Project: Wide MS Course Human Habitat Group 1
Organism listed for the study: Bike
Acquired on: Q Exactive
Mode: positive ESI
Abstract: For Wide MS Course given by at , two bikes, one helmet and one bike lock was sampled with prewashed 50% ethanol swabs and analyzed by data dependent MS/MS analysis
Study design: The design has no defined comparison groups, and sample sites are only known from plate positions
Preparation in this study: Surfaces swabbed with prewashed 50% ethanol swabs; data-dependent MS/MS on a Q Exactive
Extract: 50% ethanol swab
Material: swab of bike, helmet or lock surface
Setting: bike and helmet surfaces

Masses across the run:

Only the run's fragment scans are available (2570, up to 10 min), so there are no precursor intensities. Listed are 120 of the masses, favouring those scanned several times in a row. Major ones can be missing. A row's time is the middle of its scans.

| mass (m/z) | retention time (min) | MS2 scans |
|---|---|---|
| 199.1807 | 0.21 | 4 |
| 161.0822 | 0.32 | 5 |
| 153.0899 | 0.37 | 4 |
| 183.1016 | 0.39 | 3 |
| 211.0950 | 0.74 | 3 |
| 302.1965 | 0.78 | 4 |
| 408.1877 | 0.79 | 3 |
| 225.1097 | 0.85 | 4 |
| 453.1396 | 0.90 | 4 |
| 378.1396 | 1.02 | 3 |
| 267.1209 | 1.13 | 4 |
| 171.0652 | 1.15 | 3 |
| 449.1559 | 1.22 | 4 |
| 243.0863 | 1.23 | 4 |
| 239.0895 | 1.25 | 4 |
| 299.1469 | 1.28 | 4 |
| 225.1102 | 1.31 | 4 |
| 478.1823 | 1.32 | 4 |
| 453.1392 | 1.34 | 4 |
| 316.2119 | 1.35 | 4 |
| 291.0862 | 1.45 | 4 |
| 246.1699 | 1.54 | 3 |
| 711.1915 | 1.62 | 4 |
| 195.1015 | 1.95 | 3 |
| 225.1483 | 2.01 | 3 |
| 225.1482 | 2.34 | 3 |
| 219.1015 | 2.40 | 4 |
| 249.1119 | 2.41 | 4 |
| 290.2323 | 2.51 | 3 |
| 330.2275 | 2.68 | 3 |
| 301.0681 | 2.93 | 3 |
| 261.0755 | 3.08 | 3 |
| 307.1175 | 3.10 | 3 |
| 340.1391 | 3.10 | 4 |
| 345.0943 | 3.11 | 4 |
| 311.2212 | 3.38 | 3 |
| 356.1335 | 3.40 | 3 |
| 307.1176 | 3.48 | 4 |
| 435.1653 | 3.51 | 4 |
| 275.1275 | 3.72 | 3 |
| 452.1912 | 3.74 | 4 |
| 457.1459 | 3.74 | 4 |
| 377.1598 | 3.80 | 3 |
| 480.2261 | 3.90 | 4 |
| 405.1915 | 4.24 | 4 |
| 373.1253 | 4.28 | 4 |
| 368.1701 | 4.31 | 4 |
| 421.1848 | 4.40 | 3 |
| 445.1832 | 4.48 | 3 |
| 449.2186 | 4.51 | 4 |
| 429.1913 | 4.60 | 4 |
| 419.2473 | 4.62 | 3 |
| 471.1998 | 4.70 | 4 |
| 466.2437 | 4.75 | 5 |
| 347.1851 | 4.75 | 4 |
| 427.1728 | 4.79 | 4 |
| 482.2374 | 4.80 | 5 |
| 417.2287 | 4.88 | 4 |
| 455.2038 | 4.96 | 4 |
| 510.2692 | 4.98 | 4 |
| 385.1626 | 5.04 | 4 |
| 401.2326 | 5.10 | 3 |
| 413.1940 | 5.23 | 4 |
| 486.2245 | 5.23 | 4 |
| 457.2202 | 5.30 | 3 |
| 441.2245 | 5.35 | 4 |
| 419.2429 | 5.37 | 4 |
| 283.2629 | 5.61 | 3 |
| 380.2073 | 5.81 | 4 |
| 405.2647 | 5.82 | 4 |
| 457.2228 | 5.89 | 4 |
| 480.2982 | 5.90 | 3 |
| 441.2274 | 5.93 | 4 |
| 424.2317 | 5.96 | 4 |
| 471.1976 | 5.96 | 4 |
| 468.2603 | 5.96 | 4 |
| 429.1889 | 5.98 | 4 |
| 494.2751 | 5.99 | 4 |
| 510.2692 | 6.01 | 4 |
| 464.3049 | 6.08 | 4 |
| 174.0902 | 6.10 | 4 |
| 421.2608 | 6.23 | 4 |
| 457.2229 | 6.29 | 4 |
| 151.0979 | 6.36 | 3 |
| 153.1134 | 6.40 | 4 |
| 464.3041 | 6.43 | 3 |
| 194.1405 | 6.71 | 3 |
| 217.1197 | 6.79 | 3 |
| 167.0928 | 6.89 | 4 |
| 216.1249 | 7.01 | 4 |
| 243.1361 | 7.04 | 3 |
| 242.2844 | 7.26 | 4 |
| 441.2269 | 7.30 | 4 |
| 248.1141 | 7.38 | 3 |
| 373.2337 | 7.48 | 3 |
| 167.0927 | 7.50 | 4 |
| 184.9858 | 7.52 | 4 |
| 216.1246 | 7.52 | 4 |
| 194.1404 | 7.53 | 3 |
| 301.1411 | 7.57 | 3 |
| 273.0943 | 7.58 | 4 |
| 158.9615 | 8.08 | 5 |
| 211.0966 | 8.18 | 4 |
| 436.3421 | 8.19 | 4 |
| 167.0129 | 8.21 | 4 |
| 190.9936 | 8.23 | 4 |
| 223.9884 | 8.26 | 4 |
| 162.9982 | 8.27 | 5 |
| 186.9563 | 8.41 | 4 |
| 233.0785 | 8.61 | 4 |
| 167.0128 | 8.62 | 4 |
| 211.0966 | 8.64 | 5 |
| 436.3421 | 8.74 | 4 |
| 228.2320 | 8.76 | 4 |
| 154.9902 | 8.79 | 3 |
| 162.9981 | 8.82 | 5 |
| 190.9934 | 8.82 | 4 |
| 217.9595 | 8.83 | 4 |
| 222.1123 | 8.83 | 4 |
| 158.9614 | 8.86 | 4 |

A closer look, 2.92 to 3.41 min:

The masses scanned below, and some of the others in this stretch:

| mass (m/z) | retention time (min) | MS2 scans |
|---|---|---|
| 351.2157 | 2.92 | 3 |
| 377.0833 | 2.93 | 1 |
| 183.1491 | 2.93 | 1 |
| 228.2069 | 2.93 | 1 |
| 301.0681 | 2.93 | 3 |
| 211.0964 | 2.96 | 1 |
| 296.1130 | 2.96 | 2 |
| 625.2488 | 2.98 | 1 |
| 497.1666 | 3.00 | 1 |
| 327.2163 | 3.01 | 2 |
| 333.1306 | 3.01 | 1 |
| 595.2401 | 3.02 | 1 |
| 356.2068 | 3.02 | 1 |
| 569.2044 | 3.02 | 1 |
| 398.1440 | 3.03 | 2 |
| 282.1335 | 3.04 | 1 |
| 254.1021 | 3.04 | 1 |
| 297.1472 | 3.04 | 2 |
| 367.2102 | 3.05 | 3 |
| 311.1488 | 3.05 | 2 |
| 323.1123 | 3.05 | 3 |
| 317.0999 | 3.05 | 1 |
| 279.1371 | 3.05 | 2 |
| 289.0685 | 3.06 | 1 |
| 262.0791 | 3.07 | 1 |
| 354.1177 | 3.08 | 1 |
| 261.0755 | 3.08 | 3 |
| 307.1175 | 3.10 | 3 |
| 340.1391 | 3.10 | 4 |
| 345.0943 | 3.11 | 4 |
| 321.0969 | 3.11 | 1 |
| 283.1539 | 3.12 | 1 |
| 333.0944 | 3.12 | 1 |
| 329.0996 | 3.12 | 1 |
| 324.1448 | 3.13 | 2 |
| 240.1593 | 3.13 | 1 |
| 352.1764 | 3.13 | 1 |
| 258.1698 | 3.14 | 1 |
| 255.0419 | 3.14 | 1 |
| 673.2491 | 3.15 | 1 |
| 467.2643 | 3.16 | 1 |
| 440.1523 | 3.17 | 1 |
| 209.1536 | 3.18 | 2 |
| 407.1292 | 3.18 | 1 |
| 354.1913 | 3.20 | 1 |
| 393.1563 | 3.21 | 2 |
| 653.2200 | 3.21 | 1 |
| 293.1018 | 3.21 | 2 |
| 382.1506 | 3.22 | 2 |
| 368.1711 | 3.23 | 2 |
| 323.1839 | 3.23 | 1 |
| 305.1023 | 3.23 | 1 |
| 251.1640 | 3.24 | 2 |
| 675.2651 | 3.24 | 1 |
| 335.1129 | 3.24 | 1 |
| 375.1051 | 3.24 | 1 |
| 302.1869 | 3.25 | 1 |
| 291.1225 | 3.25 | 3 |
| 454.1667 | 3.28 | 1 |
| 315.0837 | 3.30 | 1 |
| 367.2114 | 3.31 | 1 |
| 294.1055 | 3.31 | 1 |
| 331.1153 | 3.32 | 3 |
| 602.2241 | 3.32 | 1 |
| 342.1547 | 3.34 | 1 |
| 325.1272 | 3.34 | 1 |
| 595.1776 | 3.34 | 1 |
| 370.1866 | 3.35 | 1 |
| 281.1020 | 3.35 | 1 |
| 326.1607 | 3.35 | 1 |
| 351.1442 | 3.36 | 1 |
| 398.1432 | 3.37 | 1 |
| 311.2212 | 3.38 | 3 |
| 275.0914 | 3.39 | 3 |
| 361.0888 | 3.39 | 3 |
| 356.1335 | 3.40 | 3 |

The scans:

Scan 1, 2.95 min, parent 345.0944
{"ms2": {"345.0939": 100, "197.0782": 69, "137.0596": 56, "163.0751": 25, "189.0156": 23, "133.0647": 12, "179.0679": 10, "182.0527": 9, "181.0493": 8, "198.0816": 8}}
Fragments: 197.0782 C8H14NaO4+, 137.0596 C8H9O2+. Likely formula C16H18O7 ([M+Na]+, ion C16H18NaO7+). Estimated probability 0.96.
Structure candidates for C16H18O7 [M+Na]+, most likely first: 2-(5-carboxy-2-ethyl-4-oxopentoxy)carbonylbenzoic acid, CCC(COC(=O)c1ccccc1C(=O)O)CC(=O)CC(=O)O 13%; something else 87%

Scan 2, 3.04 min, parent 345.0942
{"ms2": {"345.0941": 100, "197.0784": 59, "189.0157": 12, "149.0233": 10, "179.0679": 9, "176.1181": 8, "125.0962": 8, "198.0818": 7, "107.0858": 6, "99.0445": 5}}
Likely formula C16H18O7 ([M+Na]+, ion C16H18NaO7+). Estimated probability 0.97.
Structure candidates for C16H18O7 [M+Na]+, most likely first: 2-(5-carboxy-2-ethyl-4-oxopentoxy)carbonylbenzoic acid, CCC(COC(=O)c1ccccc1C(=O)O)CC(=O)CC(=O)O 14%; something else 86%

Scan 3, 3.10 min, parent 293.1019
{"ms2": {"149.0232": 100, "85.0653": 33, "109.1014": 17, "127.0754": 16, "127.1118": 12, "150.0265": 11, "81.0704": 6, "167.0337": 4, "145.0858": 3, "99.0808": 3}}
Likely formula C15H16O6 ([M+H]+, ion C15H17O6+). Estimated probability 0.84. Likely class: Benzene and substituted derivatives.

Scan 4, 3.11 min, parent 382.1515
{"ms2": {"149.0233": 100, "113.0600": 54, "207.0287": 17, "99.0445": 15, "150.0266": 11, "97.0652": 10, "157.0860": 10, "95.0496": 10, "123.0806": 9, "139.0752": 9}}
Low-mass fragments fit 157.0860 C8H13O3+, 113.0600 C6H9O2+, 99.0445 C5H7O2+, 97.0652 C6H9O+, 95.0496 C6H7O+.

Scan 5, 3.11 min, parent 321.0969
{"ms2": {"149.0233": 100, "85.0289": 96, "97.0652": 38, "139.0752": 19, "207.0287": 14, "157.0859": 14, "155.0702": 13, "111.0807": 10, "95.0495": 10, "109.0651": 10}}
Tentative composition C16H17O7+. Estimated probability 0.65.

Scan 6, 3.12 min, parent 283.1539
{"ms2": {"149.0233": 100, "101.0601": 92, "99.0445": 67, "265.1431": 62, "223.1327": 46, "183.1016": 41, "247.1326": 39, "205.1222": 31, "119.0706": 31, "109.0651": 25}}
Ion formula C15H23O5+; adduct and structure open. Estimated probability 1.00.

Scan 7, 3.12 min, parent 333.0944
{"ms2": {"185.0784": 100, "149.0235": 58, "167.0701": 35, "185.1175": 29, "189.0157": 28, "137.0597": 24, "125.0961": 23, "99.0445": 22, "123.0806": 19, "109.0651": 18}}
Formula candidates: C15H18NaO7+, score 0.31. Low-mass fragments fit 109.0651 C7H9O+, 99.0445 C5H7O2+.

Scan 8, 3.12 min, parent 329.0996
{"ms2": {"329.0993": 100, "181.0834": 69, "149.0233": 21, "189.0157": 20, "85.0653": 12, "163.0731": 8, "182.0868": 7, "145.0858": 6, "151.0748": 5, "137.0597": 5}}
Fragments: 189.0157 C8H6NaO4+, 181.0834 C8H14NaO3+. Likely formula C16H18O6 ([M+Na]+, ion C16H18NaO6+). Estimated probability 0.86.

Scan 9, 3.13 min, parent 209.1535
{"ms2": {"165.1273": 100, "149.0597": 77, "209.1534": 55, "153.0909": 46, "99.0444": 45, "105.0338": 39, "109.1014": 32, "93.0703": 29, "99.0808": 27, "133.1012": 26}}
Likely formula C13H20O2 ([M+H]+, ion C13H21O2+). Estimated probability 0.87.

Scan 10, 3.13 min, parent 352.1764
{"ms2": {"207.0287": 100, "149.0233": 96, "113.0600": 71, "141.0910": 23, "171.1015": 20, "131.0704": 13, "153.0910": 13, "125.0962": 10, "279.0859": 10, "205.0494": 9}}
Formula candidates: C18H26NO6+, score 0.64. Assuming C18H26NO6+: fragment formulas: 207.0287 C10H7O5+, 171.1015 C9H15O3+, 153.0910 C9H13O2+, 141.0910 C8H13O2+, 131.0704 C6H11O3+, 113.0600 C6H9O2+.

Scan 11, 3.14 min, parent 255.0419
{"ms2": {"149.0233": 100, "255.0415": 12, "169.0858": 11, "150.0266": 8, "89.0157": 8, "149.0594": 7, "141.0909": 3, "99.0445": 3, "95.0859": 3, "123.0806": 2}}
Formula candidates: C11H12O5P+, score 0.61; C12H12ClO4+, score 0.21. The first would be C11H11O5P as [M+H]+.

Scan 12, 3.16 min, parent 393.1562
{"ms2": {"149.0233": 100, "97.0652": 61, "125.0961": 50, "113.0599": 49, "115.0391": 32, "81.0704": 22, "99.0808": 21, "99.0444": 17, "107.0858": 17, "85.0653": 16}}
Formula candidates: C20H25O8+, score 0.26. Low-mass fragments fit 115.0391 C5H7O3+, 113.0599 C6H9O2+, 99.0808 C6H11O+, 97.0652 C6H9O+, 81.0704 C6H9+.

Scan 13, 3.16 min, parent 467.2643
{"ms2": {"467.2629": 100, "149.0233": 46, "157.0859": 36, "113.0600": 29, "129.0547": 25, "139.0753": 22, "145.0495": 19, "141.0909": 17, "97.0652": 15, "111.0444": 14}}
Assigned ions: 157.0859 C8H13O3+, 129.0547 C6H9O3+, 113.0600 C6H9O2+. Tentative composition C25H39O8+. Estimated probability 0.70.

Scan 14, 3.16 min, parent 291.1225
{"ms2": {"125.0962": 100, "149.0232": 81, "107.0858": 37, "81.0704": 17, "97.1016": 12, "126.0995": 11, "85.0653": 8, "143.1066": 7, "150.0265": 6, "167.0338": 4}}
Ion formula C16H19O5+; adduct and structure open. Estimated probability 0.99.

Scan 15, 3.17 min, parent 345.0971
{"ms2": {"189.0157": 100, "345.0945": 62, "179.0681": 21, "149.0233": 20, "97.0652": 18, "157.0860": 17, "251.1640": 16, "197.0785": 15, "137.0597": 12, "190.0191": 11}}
Low-mass fragments fit 157.0860 C8H13O3+, 97.0652 C6H9O+.

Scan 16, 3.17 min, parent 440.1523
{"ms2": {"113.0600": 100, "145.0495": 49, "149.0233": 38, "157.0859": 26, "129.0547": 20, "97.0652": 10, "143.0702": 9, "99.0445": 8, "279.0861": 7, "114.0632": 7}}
Formula candidates: C24H26NO5S+, score 0.42; C18H27NNaO10+, score 0.42. Low-mass fragments fit 157.0859 C8H13O3+, 143.0702 C7H11O3+, 129.0547 C6H9O3+, 113.0600 C6H9O2+, 97.0652 C6H9O+.

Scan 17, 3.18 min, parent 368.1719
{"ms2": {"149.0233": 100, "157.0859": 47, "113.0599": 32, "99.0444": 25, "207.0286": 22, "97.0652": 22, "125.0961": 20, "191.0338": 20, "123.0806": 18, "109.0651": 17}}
Fragment formulas: 207.0286 C10H7O5+, 191.0338 C10H7O4+, 157.0859 C8H13O3+, 113.0599 C6H9O2+, 99.0444 C5H7O2+, 97.0652 C6H9O+. Tentative composition C18H26NO7+. Estimated probability 0.65.

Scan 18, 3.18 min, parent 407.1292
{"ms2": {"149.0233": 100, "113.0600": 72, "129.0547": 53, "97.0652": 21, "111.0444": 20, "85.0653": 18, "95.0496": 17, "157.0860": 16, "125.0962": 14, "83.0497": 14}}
Formula candidates: C15H23N2O11+, score 0.74. The first would be C15H22N2O11 as [M+H]+. Assuming C15H23N2O11+: fragments: 129.0547 C6H9O3+, 113.0600 C6H9O2+, 111.0444 C6H7O2+, 97.0652 C6H9O+.

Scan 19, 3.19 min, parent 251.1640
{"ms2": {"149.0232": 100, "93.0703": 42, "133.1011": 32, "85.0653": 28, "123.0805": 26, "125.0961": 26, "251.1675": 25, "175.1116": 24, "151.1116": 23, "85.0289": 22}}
Likely formula C15H22O3 ([M+H]+, ion C15H23O3+). Estimated probability 0.84.

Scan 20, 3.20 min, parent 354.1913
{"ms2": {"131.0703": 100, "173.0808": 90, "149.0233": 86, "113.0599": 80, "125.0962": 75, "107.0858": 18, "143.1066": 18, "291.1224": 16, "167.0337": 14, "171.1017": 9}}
Assigned ions: 291.1224 C16H19O5+, 173.0808 C8H13O4+, 143.1066 C8H15O2+, 131.0703 C6H11O3+, 113.0599 C6H9O2+, 107.0858 C8H11+. Tentative composition C18H28NO6+. Estimated probability 0.60.

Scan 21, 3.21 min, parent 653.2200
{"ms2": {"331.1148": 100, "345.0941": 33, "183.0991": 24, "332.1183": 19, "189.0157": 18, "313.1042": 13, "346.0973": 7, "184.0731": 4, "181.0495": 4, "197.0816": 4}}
Fragment formulas: 345.0941 C16H18NaO7+, 331.1148 C16H20NaO6+, 189.0157 C8H6NaO4+, 183.0991 C8H16NaO3+. Tentative composition C32H38NaO13+. Estimated probability 0.88.

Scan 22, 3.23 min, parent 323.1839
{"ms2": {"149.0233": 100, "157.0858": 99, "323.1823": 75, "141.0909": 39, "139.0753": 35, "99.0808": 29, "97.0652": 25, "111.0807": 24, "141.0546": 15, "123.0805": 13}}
Formula candidates: C18H27O5+, score 0.81. Low-mass fragments fit 157.0858 C8H13O3+, 141.0546 C7H9O3+, 111.0807 C7H11O+, 99.0808 C6H11O+, 97.0652 C6H9O+.

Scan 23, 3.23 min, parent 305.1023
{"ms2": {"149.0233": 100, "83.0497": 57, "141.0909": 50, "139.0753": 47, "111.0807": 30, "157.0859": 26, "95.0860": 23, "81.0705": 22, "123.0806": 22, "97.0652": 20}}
Likely formula C16H16O6 ([M+H]+, ion C16H17O6+). Estimated probability 0.78.

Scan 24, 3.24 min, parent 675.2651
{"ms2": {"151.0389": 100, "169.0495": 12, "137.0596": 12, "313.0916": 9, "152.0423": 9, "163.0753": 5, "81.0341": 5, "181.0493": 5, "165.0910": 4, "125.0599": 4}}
Fragments: 169.0495 C8H9O4+, 151.0389 C8H7O3+. Tentatively COc1cc(CC(CO)C(CO)Cc2ccc(OC3OC(COC(=O)c4ccc(O)c(OC)c4)C(O)C(O)C3O)c(OC)c2)ccc1O or a related isomer (C34H42O14, [M+H]+). Estimated probability 0.52. Likely class: Lignan glycosides.
Structure candidates for C34H42O14 [M+H]+, most likely first: COc1cc(CC(CO)C(CO)Cc2ccc(OC3OC(COC(=O)c4ccc(O)c(OC)c4)C(O)C(O)C3O)c(OC)c2)ccc1O 41%; something else 59%

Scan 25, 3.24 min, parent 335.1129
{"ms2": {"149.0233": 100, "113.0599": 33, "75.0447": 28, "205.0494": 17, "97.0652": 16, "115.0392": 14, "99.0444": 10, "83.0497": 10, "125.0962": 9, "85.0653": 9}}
Assigned ions: 205.0494 C11H9O4+, 113.0599 C6H9O2+, 97.0652 C6H9O+, 75.0447 C3H7O2+. Tentative composition C17H19O7+. Estimated probability 0.58.

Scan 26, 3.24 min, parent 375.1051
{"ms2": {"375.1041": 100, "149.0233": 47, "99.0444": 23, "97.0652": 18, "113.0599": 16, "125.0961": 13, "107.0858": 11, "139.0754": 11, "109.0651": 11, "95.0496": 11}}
Fragments: 99.0444 C5H7O2+, 97.0652 C6H9O+. Tentative composition C17H20NaO8+. Estimated probability 0.58.

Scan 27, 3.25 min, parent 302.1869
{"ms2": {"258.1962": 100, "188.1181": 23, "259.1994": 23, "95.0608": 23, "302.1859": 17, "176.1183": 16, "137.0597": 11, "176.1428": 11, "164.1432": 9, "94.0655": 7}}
Formula candidates: C17H24N3O2+, score 0.63. The first would be C17H23N3O2 as [M+H]+. Precursor loses CO2 to 258.1962. Low-mass fragments fit 164.1432 C11H18N+, 95.0608 C5H7N2+, 94.0655 C6H8N+.

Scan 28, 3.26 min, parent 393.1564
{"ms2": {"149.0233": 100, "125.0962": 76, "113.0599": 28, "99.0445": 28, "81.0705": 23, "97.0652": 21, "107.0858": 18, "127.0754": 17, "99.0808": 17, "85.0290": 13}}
Low-mass fragments fit 113.0599 C6H9O2+, 107.0858 C8H11+, 99.0445 C5H7O2+, 97.0652 C6H9O+, 81.0705 C6H9+.

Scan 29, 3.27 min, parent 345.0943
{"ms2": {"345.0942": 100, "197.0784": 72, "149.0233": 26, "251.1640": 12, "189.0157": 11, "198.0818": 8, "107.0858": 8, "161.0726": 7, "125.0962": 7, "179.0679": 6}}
Assigned product ions: 197.0784 C8H14NaO4+, 189.0157 C8H6NaO4+. Tentatively 2-(5-carboxy-2-ethyl-4-oxopentoxy)carbonylbenzoic acid, CCC(COC(=O)c1ccccc1C(=O)O)CC(=O)CC(=O)O or a related isomer (C16H18O7, [M+Na]+). Estimated probability 0.50.
Structure candidates for C16H18O7 [M+Na]+, most likely first: 2-(5-carboxy-2-ethyl-4-oxopentoxy)carbonylbenzoic acid, CCC(COC(=O)c1ccccc1C(=O)O)CC(=O)CC(=O)O 14%; something else 86%

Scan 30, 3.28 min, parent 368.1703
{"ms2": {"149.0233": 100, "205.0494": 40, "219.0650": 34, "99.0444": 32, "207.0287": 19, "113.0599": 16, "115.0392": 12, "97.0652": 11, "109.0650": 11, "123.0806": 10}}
Tentative composition C18H26NO7+. Estimated probability 0.65.

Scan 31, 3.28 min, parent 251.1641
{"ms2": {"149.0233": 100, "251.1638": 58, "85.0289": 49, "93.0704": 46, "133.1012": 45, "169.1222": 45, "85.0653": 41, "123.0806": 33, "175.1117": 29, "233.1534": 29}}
Likely formula C15H22O3 ([M+H]+, ion C15H23O3+). Estimated probability 0.91.

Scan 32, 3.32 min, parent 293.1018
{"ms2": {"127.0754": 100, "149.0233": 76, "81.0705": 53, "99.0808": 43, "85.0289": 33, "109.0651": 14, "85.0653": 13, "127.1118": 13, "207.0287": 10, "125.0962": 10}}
Fragment formulas: 127.0754 C7H11O2+, 99.0808 C6H11O+, 85.0289 C4H5O2+, 81.0705 C6H9+. Likely formula C15H16O6 ([M+H]+, ion C15H17O6+). Estimated probability 0.84.

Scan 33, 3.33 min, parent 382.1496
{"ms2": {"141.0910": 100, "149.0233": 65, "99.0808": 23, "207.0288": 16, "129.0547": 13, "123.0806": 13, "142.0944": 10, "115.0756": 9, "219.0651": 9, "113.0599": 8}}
Formula candidates: C18H24NO8+, score 0.83. The first would be C18H20O8 as [M+NH4]+. Low-mass fragments fit 141.0910 C8H13O2+, 129.0547 C6H9O3+, 115.0756 C6H11O2+, 113.0599 C6H9O2+, 99.0808 C6H11O+.

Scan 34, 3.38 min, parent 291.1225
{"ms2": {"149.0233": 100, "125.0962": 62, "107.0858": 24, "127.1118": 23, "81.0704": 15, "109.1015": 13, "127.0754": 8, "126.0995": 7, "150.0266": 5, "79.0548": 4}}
Ion formula C16H19O5+; adduct and structure open. Estimated probability 0.99.

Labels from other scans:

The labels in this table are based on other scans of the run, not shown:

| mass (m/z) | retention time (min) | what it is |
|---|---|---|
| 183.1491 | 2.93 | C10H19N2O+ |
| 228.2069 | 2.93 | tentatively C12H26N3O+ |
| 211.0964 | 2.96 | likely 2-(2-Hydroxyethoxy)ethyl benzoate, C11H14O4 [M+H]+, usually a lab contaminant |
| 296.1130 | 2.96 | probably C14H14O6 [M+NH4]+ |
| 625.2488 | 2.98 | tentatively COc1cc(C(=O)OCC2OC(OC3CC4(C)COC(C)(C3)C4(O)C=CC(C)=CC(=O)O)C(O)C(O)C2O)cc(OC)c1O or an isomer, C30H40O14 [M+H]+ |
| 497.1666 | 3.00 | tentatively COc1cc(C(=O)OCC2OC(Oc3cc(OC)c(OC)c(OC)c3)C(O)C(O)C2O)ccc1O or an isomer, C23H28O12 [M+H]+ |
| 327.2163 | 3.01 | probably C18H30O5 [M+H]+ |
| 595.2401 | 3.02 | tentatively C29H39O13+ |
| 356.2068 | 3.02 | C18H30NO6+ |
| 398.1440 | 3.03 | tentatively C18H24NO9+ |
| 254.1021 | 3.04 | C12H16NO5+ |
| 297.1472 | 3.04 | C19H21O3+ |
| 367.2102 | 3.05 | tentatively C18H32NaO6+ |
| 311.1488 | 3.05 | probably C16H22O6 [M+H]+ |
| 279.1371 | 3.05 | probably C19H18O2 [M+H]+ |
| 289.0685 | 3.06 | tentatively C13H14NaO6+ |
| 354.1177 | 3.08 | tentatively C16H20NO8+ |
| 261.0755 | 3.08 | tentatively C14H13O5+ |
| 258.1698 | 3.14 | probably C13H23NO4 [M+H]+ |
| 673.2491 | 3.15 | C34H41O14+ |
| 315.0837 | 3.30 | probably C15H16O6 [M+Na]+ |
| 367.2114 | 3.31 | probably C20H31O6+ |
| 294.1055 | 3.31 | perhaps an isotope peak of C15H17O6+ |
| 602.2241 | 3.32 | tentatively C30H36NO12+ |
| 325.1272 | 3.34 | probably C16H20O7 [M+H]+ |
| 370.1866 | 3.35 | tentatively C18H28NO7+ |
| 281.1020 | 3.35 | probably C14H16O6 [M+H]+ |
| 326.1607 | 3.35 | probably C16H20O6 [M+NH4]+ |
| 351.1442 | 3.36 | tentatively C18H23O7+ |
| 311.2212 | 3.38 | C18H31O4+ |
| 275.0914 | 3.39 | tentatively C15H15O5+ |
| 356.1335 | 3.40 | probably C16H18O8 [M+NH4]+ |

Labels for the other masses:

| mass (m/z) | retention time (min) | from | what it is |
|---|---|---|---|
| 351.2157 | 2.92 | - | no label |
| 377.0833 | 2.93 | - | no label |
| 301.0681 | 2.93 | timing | probably [M+Na]+ of the molecule that gives 296.1130 (C14H14O6) |
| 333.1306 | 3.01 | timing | probably [M+Na]+ of the molecule that gives 311.1488 (C16H22O6) |
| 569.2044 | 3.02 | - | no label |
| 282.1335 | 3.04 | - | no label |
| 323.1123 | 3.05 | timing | probably [M+H]+ of the molecule that gives 345.0943 (C16H18O7) |
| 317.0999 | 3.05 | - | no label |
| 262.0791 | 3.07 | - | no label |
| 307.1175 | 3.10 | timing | probably [M+H]+ of the molecule that gives 329.0996 (C16H18O6) |
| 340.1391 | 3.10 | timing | probably [M+NH4]+ of the molecule that gives 345.0943 (C16H18O7) |
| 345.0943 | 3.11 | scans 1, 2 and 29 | tentatively 2-(5-carboxy-2-ethyl-4-oxopentoxy)carbonylbenzoic acid or an isomer, C16H18O7 [M+Na]+ |
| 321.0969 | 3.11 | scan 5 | tentatively C16H17O7+ |
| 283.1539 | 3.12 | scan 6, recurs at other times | C15H23O5+ (perhaps background, or a peak's tail) |
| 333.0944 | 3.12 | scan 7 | no label |
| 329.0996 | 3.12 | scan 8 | probably C16H18O6 [M+Na]+ |
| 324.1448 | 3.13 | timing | probably [M+NH4]+ of the molecule that gives 329.0996 (C16H18O6) |
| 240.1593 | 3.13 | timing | probably [M+H-H2O]+ of the molecule that gives 258.1698 (C13H23NO4) |
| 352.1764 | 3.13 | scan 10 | no label |
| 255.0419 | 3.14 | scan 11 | no label |
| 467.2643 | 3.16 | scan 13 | tentatively C25H39O8+ |
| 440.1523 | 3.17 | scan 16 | no label |
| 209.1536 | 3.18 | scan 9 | probably C13H20O2 [M+H]+ |
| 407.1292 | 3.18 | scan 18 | no label |
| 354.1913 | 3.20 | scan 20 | tentatively C18H28NO6+ |
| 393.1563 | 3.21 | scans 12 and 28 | no label |
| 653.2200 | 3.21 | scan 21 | tentatively C32H38NaO13+ |
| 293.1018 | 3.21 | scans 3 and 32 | probably C15H16O6 [M+H]+ |
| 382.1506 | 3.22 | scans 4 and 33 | no label |
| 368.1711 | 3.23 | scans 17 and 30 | tentatively C18H26NO7+ |
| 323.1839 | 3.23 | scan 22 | no label |
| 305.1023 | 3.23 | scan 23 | probably C16H16O6 [M+H]+ |
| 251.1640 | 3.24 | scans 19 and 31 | probably C15H22O3 [M+H]+ |
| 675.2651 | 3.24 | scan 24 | tentatively COc1cc(CC(CO)C(CO)Cc2ccc(OC3OC(COC(=O)c4ccc(O)c(OC)c4)C(O)C(O)C3O)c(OC)c2)ccc1O or an isomer, C34H42O14 [M+H]+ |
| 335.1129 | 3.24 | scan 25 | tentatively C17H19O7+ |
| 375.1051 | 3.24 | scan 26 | tentatively C17H20NaO8+ |
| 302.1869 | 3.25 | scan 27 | no label |
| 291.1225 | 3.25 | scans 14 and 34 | C16H19O5+ |
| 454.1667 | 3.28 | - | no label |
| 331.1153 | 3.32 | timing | probably [M+Na]+ of the molecule that gives 326.1607 (C16H20O6) |
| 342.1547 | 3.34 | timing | probably [M+NH4]+ of the molecule that gives 325.1272 (C16H20O7) |
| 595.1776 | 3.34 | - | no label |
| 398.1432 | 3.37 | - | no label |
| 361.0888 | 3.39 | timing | probably [M+Na]+ of the molecule that gives 356.1335 (C16H18O8) |

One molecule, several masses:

- At 2.96 min, 2 masses probably come from one molecule, C14H14O6: 296.1130 [M+NH4]+ and 301.0681 [M+Na]+.
- At 3.05 min, 2 masses probably come from one molecule, C16H22O6: 311.1488 [M+H]+ and 333.1306 [M+Na]+.
- At 3.11 min, 3 masses probably come from one molecule, tentatively 2-(5-carboxy-2-ethyl-4-oxopentoxy)carbonylbenzoic acid or an isomer (C16H18O7): 345.0943 [M+Na]+, 323.1123 [M+H]+ and 340.1391 [M+NH4]+.
- At 3.12 min, 3 masses probably come from one molecule, C16H18O6: 329.0996 [M+Na]+, 307.1175 [M+H]+ and 324.1448 [M+NH4]+.
- At 3.14 min, 2 masses probably come from one molecule, C13H23NO4: 258.1698 [M+H]+ and 240.1593 [M+H-H2O]+.
- At 3.34 min, 2 masses probably come from one molecule, C16H20O7: 325.1272 [M+H]+ and 342.1547 [M+NH4]+.
- At 3.35 min, 2 masses probably come from one molecule, C16H20O6: 326.1607 [M+NH4]+ and 331.1153 [M+Na]+.
- At 3.40 min, 2 masses probably come from one molecule, C16H18O8: 356.1335 [M+NH4]+ and 361.0888 [M+Na]+.